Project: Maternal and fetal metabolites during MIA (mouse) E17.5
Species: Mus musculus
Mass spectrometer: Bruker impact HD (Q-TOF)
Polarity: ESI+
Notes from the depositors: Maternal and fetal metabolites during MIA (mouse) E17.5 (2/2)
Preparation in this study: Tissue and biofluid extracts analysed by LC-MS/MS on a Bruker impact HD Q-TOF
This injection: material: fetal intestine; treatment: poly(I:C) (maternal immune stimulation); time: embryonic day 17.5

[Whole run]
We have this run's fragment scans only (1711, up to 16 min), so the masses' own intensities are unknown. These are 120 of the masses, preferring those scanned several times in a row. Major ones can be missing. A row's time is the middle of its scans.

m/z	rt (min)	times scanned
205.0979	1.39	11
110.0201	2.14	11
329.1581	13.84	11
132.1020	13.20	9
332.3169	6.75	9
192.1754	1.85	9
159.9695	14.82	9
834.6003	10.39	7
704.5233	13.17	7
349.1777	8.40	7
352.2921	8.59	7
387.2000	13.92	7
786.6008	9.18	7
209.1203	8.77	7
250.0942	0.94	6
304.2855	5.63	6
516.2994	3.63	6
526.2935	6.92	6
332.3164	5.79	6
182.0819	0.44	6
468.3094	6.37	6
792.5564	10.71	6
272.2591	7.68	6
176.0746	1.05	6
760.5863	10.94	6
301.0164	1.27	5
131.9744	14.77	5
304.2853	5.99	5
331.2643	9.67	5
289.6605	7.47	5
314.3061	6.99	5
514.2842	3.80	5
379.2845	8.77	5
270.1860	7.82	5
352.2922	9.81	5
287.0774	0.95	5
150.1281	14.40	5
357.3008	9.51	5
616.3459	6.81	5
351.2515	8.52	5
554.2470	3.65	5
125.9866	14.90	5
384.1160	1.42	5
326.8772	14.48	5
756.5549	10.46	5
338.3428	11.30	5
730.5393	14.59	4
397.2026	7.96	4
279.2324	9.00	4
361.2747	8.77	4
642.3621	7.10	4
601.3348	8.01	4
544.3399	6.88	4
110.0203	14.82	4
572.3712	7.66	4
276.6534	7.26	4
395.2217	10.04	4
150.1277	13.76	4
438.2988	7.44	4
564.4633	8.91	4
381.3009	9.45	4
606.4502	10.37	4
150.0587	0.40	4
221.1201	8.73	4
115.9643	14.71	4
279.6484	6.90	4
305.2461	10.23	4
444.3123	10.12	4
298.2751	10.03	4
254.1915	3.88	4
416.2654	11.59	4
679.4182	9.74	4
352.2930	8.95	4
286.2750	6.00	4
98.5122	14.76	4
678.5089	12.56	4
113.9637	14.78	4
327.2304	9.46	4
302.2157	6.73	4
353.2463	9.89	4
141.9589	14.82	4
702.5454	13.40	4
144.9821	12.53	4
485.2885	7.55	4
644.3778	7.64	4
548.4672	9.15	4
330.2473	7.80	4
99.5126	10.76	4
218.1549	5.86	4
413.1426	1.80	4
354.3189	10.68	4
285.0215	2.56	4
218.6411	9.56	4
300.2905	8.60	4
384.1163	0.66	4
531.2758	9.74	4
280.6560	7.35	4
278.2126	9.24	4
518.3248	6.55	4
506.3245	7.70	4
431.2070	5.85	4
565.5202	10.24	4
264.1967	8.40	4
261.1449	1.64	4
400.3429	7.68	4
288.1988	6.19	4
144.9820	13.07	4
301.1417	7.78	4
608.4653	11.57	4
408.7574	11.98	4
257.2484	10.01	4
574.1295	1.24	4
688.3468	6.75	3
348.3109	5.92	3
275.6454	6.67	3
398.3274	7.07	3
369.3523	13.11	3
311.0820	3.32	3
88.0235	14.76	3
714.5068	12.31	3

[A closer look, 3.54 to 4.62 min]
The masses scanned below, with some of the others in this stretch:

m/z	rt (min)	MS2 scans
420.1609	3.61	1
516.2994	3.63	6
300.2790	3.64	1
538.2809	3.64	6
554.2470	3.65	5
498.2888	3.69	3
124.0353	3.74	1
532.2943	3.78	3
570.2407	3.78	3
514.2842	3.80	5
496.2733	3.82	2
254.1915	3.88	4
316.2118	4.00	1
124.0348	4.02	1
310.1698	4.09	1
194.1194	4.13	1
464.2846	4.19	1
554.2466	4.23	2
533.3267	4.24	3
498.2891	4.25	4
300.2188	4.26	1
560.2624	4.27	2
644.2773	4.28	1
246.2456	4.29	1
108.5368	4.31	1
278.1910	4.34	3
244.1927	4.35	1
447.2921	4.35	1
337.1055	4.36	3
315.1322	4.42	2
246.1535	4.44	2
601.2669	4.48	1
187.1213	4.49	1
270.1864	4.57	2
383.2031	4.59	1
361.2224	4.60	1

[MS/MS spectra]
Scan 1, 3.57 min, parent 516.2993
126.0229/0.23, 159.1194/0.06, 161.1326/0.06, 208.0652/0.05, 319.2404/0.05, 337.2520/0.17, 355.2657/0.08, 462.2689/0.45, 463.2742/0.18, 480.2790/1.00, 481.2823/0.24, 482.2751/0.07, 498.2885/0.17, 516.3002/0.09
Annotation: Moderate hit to taurohyocholic acid, CC(CCC(=O)NCCS(=O)(=O)O)C1CCC2C3C(O)C(O)C4CC(O)CCC4(C)C3CCC12C; C26H45NO7S as [M+H]+. The formula is firmer than the structure. Class: Lipids and lipid-like molecules / Steroids and steroid derivatives.
Fragment ions: 516.3002: C26H46NO7S+ precursor; 498.2885: C26H44NO6S+; 480.2790: C26H42NO5S+; 462.2689: C26H40NO4S+; 337.2520: C24H33O+; 319.2404: C24H31+; 126.0229: C2H8NO3S+

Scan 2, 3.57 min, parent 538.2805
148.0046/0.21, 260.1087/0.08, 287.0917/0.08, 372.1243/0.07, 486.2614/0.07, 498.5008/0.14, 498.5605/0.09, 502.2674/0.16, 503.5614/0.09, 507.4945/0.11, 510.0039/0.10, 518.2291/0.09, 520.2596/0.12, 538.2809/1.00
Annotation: Comes out with scan 1, and the two masses fit one molecule, C26H45NO7S, as [M+H]+ there and [M+Na]+ here. That would make the ion C26H45NNaO7S+.

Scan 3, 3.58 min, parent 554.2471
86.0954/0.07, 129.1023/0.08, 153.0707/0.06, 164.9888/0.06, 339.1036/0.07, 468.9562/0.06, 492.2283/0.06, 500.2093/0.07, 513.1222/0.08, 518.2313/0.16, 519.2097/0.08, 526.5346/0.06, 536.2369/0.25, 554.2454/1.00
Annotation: Losses from the precursor: H2O to 536.2369, H2O + NH3 to 519.2097. No confident formula. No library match.

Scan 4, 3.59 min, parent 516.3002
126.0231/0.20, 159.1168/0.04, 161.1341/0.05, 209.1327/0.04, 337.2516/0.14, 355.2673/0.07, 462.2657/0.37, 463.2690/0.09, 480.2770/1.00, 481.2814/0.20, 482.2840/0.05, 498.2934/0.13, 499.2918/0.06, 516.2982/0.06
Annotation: Level 3: C26H45NO7S | [M+H]+ | taurohyocholic acid or isomer | CC(CCC(=O)NCCS(=O)(=O)O)C1CCC2C3C(O)C(O)C4CC(O)CCC4(C)C3CCC12C. Compound class: Steroids and steroid derivatives.
Fragment ions: 516.2982: C26H46NO7S+ precursor; 480.2770: C26H42NO5S+; 355.2673: C21H39O2S+; 337.2516: C24H33O+; 126.0231: C2H8NO3S+

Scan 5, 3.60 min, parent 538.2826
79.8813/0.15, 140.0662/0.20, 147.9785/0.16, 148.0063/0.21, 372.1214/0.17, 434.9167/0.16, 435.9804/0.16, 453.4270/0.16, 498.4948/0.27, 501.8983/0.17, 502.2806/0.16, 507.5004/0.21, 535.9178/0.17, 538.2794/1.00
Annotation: Elutes with scan 1, and the two masses fit one molecule, C26H45NO7S, as [M+H]+ there and [M+Na]+ here. So this ion is probably C26H45NNaO7S+.

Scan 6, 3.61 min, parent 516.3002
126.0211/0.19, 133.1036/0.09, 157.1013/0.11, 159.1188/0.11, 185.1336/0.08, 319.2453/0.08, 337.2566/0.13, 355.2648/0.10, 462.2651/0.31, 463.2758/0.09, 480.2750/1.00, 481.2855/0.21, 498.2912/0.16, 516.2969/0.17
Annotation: Ion formula C26H46NO7S+; adduct and structure open. (p = 1.00). Likely class: Steroids and steroid derivatives.
Fragment ions: 516.2969: C26H46NO7S+ precursor; 498.2912: C26H44NO6S+; 481.2855: C26H43NO5S+•; 337.2566: C21H37OS+; 319.2453: C21H35S+; 185.1336: C14H17+; 157.1013: C12H13+; 126.0211: C2H8NO3S+

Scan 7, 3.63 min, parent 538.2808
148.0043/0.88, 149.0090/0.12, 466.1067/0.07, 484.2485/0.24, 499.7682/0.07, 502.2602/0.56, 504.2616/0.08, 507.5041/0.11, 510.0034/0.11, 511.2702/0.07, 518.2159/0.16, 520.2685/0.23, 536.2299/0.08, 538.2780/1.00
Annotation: Comes out with scan 1, and together they fit one molecule, C26H45NO7S, as [M+H]+ there and [M+Na]+ here. Without that clue: [M+Na]+ of C26H45NO7S; a weak lead is Taurocholic acid, CC(CCC(=O)NCCS(=O)(=O)O)C1CCC2C3C(O)CC4CC(O)CCC4(C)C3CC(O)C12C or something close to it. (p = 0.57). Likely class: Steroids and steroid derivatives.
Fragment ions: 538.2780: C26H45NNaO7S+ precursor; 520.2685: C26H43NNaO6S+; 511.2702: C25H44NaO7S+; 148.0043: C2H7NNaO3S+

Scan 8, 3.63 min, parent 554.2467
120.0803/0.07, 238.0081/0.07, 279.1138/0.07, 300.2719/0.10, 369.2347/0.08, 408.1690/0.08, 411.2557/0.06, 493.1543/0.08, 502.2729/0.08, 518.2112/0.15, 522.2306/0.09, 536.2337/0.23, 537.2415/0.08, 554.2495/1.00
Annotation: Losses from the precursor: H2O to 536.2337. Small ions: 120.0803 C8H10N+. Possible markers: 120.0803 (phenylalanine immonium). No confident formula. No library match.

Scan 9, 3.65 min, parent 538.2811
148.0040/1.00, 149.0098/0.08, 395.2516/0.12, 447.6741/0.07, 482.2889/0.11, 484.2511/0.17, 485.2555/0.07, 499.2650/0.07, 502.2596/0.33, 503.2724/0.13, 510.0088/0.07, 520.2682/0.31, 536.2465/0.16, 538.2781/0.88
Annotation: Elutes with scan 1, and together they fit one molecule, C26H45NO7S, as [M+H]+ there and [M+Na]+ here. So this ion is probably C26H45NNaO7S+.
Fragment ions: 538.2781: C26H45NNaO7S+ precursor; 520.2682: C26H43NNaO6S+; 482.2889: C24H45NNaO5S+; 395.2516: C22H37NO3S+•

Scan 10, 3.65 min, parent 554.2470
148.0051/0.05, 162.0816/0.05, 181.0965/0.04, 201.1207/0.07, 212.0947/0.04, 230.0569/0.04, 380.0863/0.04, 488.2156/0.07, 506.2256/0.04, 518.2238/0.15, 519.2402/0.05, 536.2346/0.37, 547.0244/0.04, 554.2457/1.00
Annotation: Losses from the precursor: H2O to 536.2346, 2 H2O to 518.2238. No confident formula. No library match.

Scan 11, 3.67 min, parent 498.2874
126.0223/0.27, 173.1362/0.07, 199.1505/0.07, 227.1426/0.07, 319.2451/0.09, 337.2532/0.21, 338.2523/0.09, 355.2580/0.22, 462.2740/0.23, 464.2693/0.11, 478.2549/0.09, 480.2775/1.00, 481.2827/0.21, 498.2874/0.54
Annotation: Elutes with scan 1, and the two masses fit one molecule, C26H45NO7S, as [M+H]+ there and [M+H-H2O]+ here. That would make the ion C26H44NO6S+.
Fragment ions: 498.2874: C26H44NO6S+ precursor; 480.2775: C26H42NO5S+; 337.2532: C24H33O+; 319.2451: C21H35S+; 227.1426: C16H19O+; 199.1505: C12H23S+; 173.1362: C10H21S+; 126.0223: C2H8NO3S+

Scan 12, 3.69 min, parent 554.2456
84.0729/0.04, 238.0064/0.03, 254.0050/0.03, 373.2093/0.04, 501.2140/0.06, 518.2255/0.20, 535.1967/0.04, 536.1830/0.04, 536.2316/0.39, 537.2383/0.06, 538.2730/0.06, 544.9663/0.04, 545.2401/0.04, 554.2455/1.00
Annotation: Losses from the precursor: 2 H2O to 518.2255. No confident formula. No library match.

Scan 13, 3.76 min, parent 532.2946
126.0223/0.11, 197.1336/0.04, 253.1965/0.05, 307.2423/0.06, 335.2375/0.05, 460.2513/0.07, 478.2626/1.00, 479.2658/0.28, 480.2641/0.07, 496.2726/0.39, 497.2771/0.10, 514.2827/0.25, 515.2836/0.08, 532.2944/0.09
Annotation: [M+H]+ of C26H45NO8S; a weak lead is CC(CC(O)C(=O)NCCS(=O)(=O)O)C1CCC2C3C(O)CC4CC(O)CCC4(C)C3CC(O)C12C or something close to it. (p = 0.51). Likely class: Steroids and steroid derivatives.
Possible structures for C26H45NO8S [M+H]+ (probability): CC(CC(O)C(=O)NCCS(=O)(=O)O)C1CCC2C3C(O)CC4CC(O)CCC4(C)C3CC(O)C12C: 16%; CC(CC(O)C(=O)NCCS(=O)(=O)O)C1CC(O)C2C3C(O)CC4CC(O)CCC4(C)C3CCC12C: 3%; something else: 81%
Fragment ions: 532.2944: C26H46NO8S+ precursor; 514.2827: C26H44NO7S+; 496.2726: C26H42NO6S+; 480.2641: C22H42NO8S+; 478.2626: C26H40NO5S+; 460.2513: C26H38NO4S+; 335.2375: C24H31O+; 307.2423: C23H31+; 253.1965: C19H25+; 197.1336: C15H17+; 126.0223: C2H8NO3S+

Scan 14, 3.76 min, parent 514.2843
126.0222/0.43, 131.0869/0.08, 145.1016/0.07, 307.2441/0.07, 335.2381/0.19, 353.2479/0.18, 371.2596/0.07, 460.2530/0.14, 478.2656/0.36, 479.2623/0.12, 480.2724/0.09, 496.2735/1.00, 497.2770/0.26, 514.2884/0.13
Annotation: Elutes with scan 13, and the two masses fit one molecule, C26H45NO8S, as [M+H]+ there and [M+H-H2O]+ here. So this ion is probably C26H44NO7S+.
Fragment ions: 514.2884: C26H44NO7S+ precursor; 496.2735: C26H42NO6S+; 478.2656: C26H40NO5S+; 460.2530: C26H38NO4S+; 353.2479: C24H33O2+; 335.2381: C24H31O+; 145.1016: C11H13+; 126.0222: C2H8NO3S+

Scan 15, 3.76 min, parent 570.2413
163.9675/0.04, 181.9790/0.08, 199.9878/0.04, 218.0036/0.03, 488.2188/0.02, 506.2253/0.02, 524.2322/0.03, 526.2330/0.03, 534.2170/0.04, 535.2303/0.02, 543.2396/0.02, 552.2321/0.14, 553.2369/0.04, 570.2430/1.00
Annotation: Losses from the precursor: H2O to 552.2321, CH2O2 + H2O to 506.2253. No confident formula. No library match.

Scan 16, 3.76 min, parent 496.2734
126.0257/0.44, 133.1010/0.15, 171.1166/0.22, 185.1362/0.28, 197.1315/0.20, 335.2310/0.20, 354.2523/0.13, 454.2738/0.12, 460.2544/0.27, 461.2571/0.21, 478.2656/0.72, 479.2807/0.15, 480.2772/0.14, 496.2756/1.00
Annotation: Best ion formula, uncertain: C26H42NO6S+. (p = 0.79). Likely class: Steroids and steroid derivatives.
Possible structures for C26H43NO7S [M+H-H2O]+ (probability): 7-oxo-taurodeoxycholate, CC(CCC(=O)NCCS(=O)(=O)O)C1CCC2C3C(=O)CC4CC(O)CCC4(C)C3CC(O)C12C: 14%; something else: 86%
Fragment ions: 496.2756: C26H42NO6S+ precursor; 478.2656: C26H40NO5S+; 461.2571: C26H39NO4S+•; 460.2544: C26H38NO4S+; 454.2738: C25H42O5S+•; 197.1315: C15H17+; 185.1362: C11H21S+; 171.1166: C13H15+; 133.1010: C10H13+

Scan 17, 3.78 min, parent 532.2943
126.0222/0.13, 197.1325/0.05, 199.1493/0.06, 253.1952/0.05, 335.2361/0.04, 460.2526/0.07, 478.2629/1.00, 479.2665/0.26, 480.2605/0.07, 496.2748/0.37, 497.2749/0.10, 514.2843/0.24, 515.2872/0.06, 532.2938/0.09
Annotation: [M+H]+ of C26H45NO8S; a weak lead is CC(CC(O)C(=O)NCCS(=O)(=O)O)C1CCC2C3C(O)CC4CC(O)CCC4(C)C3CC(O)C12C or something close to it. (p = 0.51). Likely class: Steroids and steroid derivatives.
Possible structures for C26H45NO8S [M+H]+ (probability): CC(CC(O)C(=O)NCCS(=O)(=O)O)C1CCC2C3C(O)CC4CC(O)CCC4(C)C3CC(O)C12C: 16%; CC(CC(O)C(=O)NCCS(=O)(=O)O)C1CC(O)C2C3C(O)CC4CC(O)CCC4(C)C3CCC12C: 3%; something else: 81%
Fragment ions: 532.2938: C26H46NO8S+ precursor; 514.2843: C26H44NO7S+; 496.2748: C26H42NO6S+; 480.2605: C22H42NO8S+; 478.2629: C26H40NO5S+; 460.2526: C26H38NO4S+; 335.2361: C24H31O+; 253.1952: C19H25+; 199.1493: C15H19+; 197.1325: C15H17+; 126.0222: C2H8NO3S+

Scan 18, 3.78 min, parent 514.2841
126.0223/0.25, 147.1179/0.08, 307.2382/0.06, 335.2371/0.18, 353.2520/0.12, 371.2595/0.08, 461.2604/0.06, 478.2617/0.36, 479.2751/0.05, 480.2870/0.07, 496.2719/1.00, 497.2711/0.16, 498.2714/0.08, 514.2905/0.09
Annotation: Comes out with scan 13, and the two masses fit one molecule, C26H45NO8S, as [M+H]+ there and [M+H-H2O]+ here. That would make the ion C26H44NO7S+.
Possible structures for C26H43NO7S [M+H]+ (probability): CC(CCC(=O)NCCS(=O)(=O)O)C1CCC2C3C(=O)C(O)C4CC(O)CCC4(C)C3CCC12C (in silico): 11%; 7-oxo-taurodeoxycholate, CC(CCC(=O)NCCS(=O)(=O)O)C1CCC2C3C(=O)CC4CC(O)CCC4(C)C3CC(O)C12C: 9%; something else: 80%
Fragment ions: 496.2719: C26H42NO6S+; 478.2617: C26H40NO5S+; 371.2595: C24H35O3+; 335.2371: C24H31O+; 147.1179: C11H15+; 126.0223: C2H8NO3S+

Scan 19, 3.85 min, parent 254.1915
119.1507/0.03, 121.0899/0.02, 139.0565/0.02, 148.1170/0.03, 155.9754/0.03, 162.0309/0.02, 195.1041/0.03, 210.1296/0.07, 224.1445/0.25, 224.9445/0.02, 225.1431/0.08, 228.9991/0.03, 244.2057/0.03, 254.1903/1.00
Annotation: Best ion formula, uncertain: C18H24N+.

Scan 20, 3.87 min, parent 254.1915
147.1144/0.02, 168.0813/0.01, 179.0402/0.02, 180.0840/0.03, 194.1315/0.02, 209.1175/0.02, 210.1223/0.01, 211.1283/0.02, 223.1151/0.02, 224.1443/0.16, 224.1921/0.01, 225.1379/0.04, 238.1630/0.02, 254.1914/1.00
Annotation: Best ion formula, uncertain: C18H24N+.

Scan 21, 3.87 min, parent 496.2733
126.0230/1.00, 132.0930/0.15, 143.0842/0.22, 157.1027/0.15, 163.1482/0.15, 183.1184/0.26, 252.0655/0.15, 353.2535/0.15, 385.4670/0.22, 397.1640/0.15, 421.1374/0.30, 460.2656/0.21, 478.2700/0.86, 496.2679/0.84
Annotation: Small ions: 163.1482 C12H19+. No confident formula. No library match.

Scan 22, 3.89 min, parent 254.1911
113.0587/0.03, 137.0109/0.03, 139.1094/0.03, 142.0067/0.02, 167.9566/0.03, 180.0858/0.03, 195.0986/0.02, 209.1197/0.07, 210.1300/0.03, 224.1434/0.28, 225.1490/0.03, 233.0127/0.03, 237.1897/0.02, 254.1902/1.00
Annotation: Best ion formula, uncertain: C18H24N+. (p = 0.81).
Fragment ions: 254.1902: C18H24N+ precursor; 224.1434: C16H18N+

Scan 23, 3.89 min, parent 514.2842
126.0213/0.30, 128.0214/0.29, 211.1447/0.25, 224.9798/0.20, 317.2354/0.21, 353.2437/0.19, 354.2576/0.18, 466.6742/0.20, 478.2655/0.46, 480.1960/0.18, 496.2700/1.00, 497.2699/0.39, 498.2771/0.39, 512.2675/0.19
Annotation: Elutes with scan 13, and together they fit one molecule, C26H45NO8S, as [M+H]+ there and [M+H-H2O]+ here. That would make the ion C26H44NO7S+.

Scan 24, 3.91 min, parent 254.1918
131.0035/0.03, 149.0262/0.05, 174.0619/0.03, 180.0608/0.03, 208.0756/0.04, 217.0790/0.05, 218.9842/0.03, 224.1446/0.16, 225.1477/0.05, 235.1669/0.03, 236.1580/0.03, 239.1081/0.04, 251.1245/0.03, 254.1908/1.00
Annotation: Best ion formula, uncertain: C18H24N+. A better scan would help confirm this.

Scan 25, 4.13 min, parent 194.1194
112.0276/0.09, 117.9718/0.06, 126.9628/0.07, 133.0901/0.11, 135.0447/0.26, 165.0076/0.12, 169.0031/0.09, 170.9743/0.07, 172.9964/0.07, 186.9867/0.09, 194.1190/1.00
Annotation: Best ion formula, uncertain: C11H16NO2+. A better scan would help confirm this.

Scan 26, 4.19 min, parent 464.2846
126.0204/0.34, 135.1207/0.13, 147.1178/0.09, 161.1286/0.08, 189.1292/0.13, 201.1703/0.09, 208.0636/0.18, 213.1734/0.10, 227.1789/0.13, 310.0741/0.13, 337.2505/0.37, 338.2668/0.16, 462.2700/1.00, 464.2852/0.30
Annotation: Small ions: 147.1178 C11H15+. No confident formula. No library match.

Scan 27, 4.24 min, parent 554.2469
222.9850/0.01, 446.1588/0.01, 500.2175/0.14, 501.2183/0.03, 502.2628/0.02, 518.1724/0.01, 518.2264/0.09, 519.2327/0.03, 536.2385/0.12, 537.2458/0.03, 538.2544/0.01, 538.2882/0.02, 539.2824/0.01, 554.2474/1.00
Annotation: Losses from the precursor: H2O to 536.2385, 2 H2O to 518.2264, 3 H2O to 500.2175. Tentative formulas, best first: C30H34F2N3O5+, score 0.17; C27H35F3N3O6+, score 0.11; C27H37N3NaO8+, score 0.11. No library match.

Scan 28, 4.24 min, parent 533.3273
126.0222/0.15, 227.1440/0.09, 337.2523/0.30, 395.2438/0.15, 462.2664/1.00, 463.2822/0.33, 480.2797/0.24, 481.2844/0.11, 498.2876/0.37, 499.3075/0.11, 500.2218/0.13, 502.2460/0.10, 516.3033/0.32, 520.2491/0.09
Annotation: [M+NH4]+ of C26H45NO7S; probably Taurocholic acid, CC(CCC(=O)NCCS(=O)(=O)O)C1CCC2C3C(O)CC4CC(O)CCC4(C)C3CC(O)C12C or a near isomer. (p = 0.78). Likely class: Steroids and steroid derivatives.
Possible structures for C26H45NO7S [M+NH4]+ (probability): Taurocholic acid, CC(CCC(=O)NCCS(=O)(=O)O)C1CCC2C3C(O)CC4CC(O)CCC4(C)C3CC(O)C12C: 20%; CC(CCC(=O)NCCS(=O)(=O)O)C1CCC2C3(O)CCC4CC(O)CCC4(C)C3CC(O)C12C: 9%; CC(CCC(=O)NCCS(=O)(=O)O)C1CCC2C3C(O)CC4CC(O)CCC4(C)C3(O)CCC12C: 5%; CC1CC(O)CC2CC(O)C3C(CC(O)C4(C)C(C(C)CCC(=O)NCCS(=O)(=O)O)CCC34)C12: 5%; CC(CCC(=O)NCCS(=O)(=O)O)C1C(O)CC2C3C(O)CC4CC(O)CCC4(C)C3CCC21C: 4%; something else: 57%
Fragment ions: 516.3033: C26H46NO7S+; 498.2876: C26H44NO6S+; 480.2797: C26H42NO5S+; 463.2822: C22H43N2O6S+; 462.2664: C26H40NO4S+; 395.2438: C22H35O6+; 227.1440: C16H19O+; 126.0222: C2H8NO3S+

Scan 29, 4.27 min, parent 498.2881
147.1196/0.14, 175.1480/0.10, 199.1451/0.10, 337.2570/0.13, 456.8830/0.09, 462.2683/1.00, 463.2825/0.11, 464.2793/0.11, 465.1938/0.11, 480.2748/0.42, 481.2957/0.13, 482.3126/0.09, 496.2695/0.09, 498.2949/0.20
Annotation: Comes out with scan 28, and the two masses fit one molecule, C26H45NO7S, as [M+NH4]+ there and [M+H-H2O]+ here. That would make the ion C26H44NO6S+.
Fragment ions: 498.2949: C26H44NO6S+ precursor; 462.2683: C26H40NO4S+; 175.1480: C13H19+; 147.1196: C8H19S+

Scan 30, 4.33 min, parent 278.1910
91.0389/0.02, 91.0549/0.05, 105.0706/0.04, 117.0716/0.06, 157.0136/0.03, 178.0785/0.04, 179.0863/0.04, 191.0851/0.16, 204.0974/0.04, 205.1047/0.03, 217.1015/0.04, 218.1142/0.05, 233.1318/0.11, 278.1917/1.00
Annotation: Ion formula C20H24N+; adduct and structure open.

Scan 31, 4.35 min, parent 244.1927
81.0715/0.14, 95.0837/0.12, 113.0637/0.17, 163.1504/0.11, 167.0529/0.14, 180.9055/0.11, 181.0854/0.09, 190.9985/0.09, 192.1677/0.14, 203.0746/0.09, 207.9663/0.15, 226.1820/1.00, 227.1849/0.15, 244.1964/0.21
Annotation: Losses from the precursor: H2O to 226.1820. Tentative formulas, best first: C13H26NO3+, score 0.33. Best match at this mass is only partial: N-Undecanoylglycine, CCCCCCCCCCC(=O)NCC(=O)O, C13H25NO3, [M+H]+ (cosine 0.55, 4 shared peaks).

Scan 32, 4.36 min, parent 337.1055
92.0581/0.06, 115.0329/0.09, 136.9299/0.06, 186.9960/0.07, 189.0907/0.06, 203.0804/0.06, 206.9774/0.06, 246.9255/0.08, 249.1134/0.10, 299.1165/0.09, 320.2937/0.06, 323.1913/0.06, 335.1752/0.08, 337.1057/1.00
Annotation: Best ion formula, uncertain: C18H18NaO5+.

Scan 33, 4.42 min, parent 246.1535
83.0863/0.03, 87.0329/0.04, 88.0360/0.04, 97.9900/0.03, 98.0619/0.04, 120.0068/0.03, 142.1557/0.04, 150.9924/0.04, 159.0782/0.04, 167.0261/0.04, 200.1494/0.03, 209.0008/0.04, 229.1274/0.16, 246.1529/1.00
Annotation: Best ion formula, uncertain: C12H24NO2S+. A better scan would help confirm this.

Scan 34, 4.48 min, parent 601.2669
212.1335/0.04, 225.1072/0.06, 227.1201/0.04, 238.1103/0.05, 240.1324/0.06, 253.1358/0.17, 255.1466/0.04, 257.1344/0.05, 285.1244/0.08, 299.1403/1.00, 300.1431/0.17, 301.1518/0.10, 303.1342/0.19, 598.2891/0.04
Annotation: Best ion formula, uncertain: C33H37N4O7+. (p = 0.86). Likely class: Tetrapyrroles and derivatives.
Fragment ions: 303.1342: C16H19N2O4+; 301.1518: C12H21N4O5+; 299.1403: C17H19N2O3+; 285.1244: C16H17N2O3+; 225.1072: C7H17N2O6+

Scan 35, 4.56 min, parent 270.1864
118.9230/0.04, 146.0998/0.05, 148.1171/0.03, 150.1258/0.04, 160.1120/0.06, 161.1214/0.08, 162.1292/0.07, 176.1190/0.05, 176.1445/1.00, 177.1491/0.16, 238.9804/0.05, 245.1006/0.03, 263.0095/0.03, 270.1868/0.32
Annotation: Likely formula C18H23NO ([M+H]+, ion C18H24NO+). A better scan would help confirm this. (p = 0.78).
Fragment ions: 270.1868: C18H24NO+ precursor; 176.1445: C12H18N+; 160.1120: C11H14N+

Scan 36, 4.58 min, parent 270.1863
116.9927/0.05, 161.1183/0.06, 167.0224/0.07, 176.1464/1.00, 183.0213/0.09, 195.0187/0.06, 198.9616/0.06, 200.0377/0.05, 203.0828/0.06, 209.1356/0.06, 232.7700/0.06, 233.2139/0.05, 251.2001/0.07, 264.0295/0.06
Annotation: Ion formula C18H24NO+; adduct and structure open. A better scan would help confirm this. Much of the strong signal is not assigned to this ion.

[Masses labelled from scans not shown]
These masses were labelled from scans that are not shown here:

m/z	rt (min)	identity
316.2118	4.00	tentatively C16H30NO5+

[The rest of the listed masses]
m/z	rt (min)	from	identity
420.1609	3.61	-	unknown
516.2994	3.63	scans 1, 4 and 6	tentatively taurohyocholic acid or an isomer, C26H45NO7S [M+H]+
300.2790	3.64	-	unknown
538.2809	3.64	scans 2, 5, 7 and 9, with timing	tentatively Taurocholic acid or an isomer, C26H45NO7S [M+Na]+, though it may just be [M+Na]+ of the molecule that gives 516.2994 (tentatively taurohyocholic acid or an isomer)
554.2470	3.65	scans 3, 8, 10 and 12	unknown
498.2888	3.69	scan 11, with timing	probably [M+H-H2O]+ of the molecule that gives 516.2994 (tentatively taurohyocholic acid or an isomer)
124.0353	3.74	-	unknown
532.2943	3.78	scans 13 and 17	tentatively CC(CC(O)C(=O)NCCS(=O)(=O)O)C1CCC2C3C(O)CC4CC(O)CCC4(C)C3CC(O)C12C or an isomer, C26H45NO8S [M+H]+
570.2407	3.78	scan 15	unknown
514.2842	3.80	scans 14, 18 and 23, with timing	probably [M+H-H2O]+ of the molecule that gives 532.2943 (C26H45NO8S)
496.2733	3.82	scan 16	tentatively C26H42NO6S+
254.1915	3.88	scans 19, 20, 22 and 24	tentatively C18H24N+
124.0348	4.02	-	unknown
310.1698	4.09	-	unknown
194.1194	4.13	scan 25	tentatively C11H16NO2+
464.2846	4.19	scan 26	unknown
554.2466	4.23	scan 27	unknown
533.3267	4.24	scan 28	likely Taurocholic acid or an isomer, C26H45NO7S [M+NH4]+
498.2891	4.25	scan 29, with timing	probably [M+H-H2O]+ of the molecule that gives 533.3267 (likely Taurocholic acid or an isomer)
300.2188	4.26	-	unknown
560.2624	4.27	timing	probably [M+2Na-H]+ of the molecule that gives 533.3267 (likely Taurocholic acid or an isomer)
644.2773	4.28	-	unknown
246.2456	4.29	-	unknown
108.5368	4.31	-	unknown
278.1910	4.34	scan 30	probably C20H24N+
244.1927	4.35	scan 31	unknown
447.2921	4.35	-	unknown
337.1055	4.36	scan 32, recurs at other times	tentatively C18H18NaO5+ (perhaps background, or a peak's tail)
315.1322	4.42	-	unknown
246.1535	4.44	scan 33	tentatively C12H24NO2S+
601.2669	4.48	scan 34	tentatively C33H37N4O7+
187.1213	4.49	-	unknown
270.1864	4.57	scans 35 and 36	probably C18H23NO [M+H]+
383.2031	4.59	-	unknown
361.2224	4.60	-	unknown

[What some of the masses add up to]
- At 3.63 min, 2 masses probably come from one molecule, tentatively taurohyocholic acid or an isomer (C26H45NO7S): 516.2994 [M+H]+ and 498.2888 [M+H-H2O]+.
- At 3.78 min, 2 masses probably come from one molecule, tentatively CC(CC(O)C(=O)NCCS(=O)(=O)O)C1CCC2C3C(O)CC4CC(O)CCC4(C)C3CC(O)C12C or an isomer (C26H45NO8S): 532.2943 [M+H]+ and 514.2842 [M+H-H2O]+.
- At 4.24 min, 3 masses probably come from one molecule, likely Taurocholic acid or an isomer (C26H45NO7S): 533.3267 [M+NH4]+, 498.2891 [M+H-H2O]+ and 560.2624 [M+2Na-H]+.